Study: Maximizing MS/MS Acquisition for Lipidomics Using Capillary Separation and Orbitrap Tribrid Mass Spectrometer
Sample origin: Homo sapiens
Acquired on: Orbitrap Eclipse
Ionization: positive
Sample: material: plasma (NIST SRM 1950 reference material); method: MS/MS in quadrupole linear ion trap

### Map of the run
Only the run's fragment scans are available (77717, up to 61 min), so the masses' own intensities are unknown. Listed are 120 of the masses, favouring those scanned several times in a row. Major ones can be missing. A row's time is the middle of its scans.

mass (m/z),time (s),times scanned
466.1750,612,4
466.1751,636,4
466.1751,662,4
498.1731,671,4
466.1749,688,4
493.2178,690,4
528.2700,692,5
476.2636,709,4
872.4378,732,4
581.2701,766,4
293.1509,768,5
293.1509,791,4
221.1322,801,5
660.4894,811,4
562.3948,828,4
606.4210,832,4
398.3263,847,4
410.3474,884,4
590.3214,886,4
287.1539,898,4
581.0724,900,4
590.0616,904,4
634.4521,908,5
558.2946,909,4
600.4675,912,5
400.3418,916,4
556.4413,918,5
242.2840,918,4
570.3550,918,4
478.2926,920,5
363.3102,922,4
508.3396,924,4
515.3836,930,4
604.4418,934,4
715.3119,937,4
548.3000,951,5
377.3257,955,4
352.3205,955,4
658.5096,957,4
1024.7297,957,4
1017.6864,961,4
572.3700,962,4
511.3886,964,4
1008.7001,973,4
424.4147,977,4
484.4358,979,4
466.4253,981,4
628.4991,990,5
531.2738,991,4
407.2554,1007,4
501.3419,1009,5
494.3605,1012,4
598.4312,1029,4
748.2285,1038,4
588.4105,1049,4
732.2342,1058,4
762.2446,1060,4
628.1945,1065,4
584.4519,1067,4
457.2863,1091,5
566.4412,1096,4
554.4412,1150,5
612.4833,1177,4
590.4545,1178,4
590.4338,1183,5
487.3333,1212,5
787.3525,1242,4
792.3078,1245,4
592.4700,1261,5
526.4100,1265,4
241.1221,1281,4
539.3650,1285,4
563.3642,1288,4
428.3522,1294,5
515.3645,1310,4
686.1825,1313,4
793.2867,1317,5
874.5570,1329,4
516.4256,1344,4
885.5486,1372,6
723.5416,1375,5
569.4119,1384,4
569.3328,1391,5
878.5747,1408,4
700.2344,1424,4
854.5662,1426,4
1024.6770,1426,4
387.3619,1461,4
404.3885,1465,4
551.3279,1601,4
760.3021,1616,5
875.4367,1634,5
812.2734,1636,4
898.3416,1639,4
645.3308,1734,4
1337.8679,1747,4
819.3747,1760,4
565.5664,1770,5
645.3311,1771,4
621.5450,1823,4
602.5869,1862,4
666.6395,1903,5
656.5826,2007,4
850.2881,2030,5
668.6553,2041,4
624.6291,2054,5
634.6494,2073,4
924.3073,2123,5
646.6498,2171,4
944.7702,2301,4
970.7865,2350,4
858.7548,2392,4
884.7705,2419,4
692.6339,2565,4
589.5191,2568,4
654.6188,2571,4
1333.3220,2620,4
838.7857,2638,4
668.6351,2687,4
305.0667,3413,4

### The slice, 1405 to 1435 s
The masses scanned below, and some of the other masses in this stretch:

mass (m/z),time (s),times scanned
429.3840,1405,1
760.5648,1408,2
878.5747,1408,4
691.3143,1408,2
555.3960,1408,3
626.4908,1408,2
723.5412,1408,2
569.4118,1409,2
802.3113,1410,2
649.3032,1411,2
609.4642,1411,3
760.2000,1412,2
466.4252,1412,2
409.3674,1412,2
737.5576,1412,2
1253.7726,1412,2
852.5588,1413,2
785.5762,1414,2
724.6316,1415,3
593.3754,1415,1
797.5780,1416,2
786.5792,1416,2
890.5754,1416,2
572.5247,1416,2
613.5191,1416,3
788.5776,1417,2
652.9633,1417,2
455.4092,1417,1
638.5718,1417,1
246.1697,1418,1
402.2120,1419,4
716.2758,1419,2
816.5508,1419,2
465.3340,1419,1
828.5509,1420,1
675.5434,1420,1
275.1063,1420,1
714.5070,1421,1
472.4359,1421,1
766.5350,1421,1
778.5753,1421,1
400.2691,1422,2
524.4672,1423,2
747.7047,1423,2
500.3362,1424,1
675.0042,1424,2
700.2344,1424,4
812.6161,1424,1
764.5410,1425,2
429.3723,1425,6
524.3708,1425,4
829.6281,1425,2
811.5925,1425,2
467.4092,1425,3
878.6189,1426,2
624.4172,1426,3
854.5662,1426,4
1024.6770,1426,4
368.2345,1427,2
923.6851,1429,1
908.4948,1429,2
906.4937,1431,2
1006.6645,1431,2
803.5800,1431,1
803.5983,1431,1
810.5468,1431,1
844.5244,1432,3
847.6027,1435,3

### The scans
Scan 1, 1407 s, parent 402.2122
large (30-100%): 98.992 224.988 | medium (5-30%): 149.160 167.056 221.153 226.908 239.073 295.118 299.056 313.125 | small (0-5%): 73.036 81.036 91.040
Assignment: Likely siloxane background ion. This scan alone may not settle the call.

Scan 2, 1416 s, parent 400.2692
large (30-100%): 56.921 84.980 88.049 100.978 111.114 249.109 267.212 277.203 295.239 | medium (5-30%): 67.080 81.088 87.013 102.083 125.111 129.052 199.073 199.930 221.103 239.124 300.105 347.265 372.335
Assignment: Ion formula probably C21H38NO6+. Much of the strong signal is not assigned to this ion.

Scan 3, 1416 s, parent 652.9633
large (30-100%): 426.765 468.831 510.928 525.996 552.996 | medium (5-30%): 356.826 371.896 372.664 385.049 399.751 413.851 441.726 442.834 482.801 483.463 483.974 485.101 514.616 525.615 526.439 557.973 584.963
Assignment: Likely inorganic or metal-containing ion.

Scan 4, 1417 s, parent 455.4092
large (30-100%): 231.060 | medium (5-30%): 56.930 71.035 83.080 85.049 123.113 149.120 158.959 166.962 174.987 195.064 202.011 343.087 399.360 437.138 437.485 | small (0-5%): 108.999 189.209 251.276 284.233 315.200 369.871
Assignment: Ion formula probably C28H55O4+. This scan alone may not settle the call. Much of the strong signal is not assigned to this ion.

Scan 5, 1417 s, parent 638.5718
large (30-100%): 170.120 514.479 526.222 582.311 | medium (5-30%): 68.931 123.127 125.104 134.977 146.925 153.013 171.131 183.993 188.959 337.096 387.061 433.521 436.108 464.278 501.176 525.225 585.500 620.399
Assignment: Ion formula probably C39H76NO5+. Much of the strong signal is not assigned to this ion.

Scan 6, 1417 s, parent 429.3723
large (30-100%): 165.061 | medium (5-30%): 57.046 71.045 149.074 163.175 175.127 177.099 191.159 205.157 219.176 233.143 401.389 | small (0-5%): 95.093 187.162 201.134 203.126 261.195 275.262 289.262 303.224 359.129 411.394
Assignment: The ion is C29H49O2+. This scan alone may not settle the call. Much of the strong signal is not assigned to this ion.

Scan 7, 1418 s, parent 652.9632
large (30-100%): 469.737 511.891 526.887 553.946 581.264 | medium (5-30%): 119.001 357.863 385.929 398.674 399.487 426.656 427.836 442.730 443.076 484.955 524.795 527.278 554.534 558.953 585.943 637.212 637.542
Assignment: Likely inorganic or metal-containing ion.

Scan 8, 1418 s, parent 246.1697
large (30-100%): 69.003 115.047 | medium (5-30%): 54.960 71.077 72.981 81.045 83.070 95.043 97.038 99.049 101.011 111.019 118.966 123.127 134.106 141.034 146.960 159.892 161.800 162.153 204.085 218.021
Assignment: No formula scored well. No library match.

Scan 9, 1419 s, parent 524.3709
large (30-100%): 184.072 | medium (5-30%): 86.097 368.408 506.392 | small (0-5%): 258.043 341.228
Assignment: The ion is C26H55NO7P+. Class: Glycerophospholipids.
Assigned peaks: m/z 86.097 C5H12N+; m/z 184.072 C5H15NO4P+

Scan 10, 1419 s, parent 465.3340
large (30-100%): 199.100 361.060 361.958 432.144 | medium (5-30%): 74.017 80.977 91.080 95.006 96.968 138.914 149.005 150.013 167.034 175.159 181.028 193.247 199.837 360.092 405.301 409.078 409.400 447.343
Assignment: Ion formula probably C26H50KO4+. Another ion of the same compound would help confirm this.

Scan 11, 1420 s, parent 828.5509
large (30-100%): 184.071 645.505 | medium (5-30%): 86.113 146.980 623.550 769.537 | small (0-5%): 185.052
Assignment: Ion formula probably C46H80NNaO8P+. This scan alone may not settle the call.

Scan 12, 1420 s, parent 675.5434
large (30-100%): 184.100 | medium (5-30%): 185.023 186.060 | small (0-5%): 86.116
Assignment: Tentatively the lipid SM 32:1;O2 (C37H75N2O6P, [M+H]+).

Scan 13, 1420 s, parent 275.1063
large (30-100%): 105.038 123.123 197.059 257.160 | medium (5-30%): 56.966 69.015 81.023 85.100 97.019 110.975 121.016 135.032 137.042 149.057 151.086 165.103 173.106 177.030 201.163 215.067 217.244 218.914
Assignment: Neutral losses: C6H6 to 197.059. No formula scored well. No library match.

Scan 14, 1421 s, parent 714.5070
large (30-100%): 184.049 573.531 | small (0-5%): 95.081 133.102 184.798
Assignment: The ion is C39H73NO8P+. Class: Glycerophospholipids. This scan alone may not settle the call.

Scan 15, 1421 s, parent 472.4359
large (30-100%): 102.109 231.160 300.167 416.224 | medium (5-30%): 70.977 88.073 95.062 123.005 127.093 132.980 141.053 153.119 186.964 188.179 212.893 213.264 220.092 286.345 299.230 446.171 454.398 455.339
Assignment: Ion formula probably C28H58NO4+.

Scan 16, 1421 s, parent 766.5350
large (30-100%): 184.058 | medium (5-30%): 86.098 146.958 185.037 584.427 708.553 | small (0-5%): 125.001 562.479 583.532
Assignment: Ion formula probably C41H78NNaO8P+.
Assigned peaks: m/z 184.058 C6H11NNaO4+; m/z 562.479 C33H65NNaO4+

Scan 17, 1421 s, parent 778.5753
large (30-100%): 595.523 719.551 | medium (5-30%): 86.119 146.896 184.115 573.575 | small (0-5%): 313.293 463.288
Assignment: Ion formula probably C45H81NO7P+. This scan alone may not settle the call.

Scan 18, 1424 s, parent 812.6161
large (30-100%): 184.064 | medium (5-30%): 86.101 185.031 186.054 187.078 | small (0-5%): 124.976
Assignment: Tentatively the lipid PC 38:3 (C46H86NO8P, [M+H]+).
Assigned peaks: m/z 185.031 C7H7NO5+•; m/z 186.054 C11H8NO2+

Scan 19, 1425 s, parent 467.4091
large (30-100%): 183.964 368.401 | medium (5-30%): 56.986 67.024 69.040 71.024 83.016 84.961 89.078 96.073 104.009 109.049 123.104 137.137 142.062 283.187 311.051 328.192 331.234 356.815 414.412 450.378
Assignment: No formula scored well. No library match.

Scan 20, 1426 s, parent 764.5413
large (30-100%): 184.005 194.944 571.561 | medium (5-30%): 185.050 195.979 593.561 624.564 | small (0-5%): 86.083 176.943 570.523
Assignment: Ion formula probably C40H79NO10P+. This scan alone may not settle the call. Much of the strong signal is not assigned to this ion.

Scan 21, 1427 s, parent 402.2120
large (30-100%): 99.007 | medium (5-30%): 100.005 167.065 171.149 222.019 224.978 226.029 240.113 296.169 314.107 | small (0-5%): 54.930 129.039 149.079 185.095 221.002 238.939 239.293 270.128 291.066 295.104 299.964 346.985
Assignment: Likely siloxane background ion. This scan alone may not settle the call.

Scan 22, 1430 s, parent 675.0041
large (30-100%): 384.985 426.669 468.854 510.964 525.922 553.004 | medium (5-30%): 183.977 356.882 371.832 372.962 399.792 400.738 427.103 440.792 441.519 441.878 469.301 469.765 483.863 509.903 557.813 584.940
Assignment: Likely inorganic or metal-containing ion.

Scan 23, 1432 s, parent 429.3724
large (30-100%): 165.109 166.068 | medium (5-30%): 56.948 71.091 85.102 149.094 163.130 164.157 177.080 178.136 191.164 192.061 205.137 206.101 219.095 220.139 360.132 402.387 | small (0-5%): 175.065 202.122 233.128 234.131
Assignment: The ion is C29H49O2+. This scan alone may not settle the call. Much of the strong signal is not assigned to this ion.

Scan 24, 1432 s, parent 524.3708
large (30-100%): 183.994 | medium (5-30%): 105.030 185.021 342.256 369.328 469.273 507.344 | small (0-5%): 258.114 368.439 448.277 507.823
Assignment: Ion formula probably C26H55NO7P+.

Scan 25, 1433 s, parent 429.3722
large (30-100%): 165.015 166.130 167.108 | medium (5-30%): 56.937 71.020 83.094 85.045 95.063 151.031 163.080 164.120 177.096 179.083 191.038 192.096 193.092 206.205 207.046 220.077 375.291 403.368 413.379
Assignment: The ion is C29H49O2+. This scan alone may not settle the call. Much of the strong signal is not assigned to this ion.

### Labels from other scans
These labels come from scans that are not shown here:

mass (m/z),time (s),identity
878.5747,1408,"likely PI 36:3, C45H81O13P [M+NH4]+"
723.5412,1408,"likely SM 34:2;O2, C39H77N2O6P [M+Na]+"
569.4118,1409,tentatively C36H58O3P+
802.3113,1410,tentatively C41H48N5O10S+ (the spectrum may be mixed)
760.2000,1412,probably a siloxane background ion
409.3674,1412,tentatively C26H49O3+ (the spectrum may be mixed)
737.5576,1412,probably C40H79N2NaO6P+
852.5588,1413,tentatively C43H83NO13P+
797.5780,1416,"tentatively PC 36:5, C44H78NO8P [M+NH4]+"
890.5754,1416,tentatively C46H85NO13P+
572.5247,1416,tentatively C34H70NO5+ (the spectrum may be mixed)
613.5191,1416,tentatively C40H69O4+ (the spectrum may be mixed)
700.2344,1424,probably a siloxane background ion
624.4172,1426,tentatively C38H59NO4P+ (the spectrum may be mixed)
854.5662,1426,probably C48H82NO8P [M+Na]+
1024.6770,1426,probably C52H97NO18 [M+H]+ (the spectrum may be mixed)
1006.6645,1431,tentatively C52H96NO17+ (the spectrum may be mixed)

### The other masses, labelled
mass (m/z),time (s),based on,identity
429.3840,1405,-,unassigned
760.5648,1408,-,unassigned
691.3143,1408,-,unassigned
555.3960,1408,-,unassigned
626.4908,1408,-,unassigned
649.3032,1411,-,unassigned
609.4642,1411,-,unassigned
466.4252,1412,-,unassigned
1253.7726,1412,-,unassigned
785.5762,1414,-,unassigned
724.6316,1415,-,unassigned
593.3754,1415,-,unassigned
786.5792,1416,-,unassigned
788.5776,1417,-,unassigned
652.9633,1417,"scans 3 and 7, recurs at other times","probably an inorganic or metal-containing ion (perhaps background, or a peak's tail)"
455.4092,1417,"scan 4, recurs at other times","tentatively C28H55O4+ (the spectrum may be mixed) (perhaps background, or a peak's tail)"
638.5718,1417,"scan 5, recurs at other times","tentatively C39H76NO5+ (the spectrum may be mixed) (perhaps background, or a peak's tail)"
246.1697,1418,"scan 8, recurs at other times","unassigned (perhaps background, or a peak's tail)"
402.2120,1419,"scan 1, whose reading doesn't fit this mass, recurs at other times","unassigned (perhaps background, or a peak's tail)"
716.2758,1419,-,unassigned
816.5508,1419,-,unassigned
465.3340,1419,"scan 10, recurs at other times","tentatively C26H50KO4+ (perhaps background, or a peak's tail)"
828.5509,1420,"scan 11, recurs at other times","tentatively C46H80NNaO8P+ (perhaps background, or a peak's tail)"
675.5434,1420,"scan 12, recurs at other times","tentatively SM 32:1;O2, C37H75N2O6P [M+H]+ (perhaps background, or a peak's tail)"
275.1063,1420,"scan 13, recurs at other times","unassigned (perhaps background, or a peak's tail)"
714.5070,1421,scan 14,probably C39H73NO8P+
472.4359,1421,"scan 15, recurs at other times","tentatively C28H58NO4+ (perhaps background, or a peak's tail)"
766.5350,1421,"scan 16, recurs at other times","tentatively C41H78NNaO8P+ (perhaps background, or a peak's tail)"
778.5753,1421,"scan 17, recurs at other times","tentatively C45H81NO7P+ (perhaps background, or a peak's tail)"
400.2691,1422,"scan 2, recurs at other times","tentatively C21H38NO6+ (the spectrum may be mixed) (perhaps background, or a peak's tail)"
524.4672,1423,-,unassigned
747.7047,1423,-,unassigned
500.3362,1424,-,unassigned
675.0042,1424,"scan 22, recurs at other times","probably an inorganic or metal-containing ion (perhaps background, or a peak's tail)"
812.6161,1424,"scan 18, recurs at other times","tentatively PC 38:3, C46H86NO8P [M+H]+ (perhaps background, or a peak's tail)"
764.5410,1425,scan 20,tentatively C40H79NO10P+ (the spectrum may be mixed)
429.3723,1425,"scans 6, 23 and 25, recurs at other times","probably C29H49O2+ (the spectrum may be mixed) (perhaps background, or a peak's tail)"
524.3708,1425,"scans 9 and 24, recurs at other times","C26H55NO7P+ (perhaps background, or a peak's tail)"
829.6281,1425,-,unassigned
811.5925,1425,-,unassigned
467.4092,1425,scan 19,unassigned
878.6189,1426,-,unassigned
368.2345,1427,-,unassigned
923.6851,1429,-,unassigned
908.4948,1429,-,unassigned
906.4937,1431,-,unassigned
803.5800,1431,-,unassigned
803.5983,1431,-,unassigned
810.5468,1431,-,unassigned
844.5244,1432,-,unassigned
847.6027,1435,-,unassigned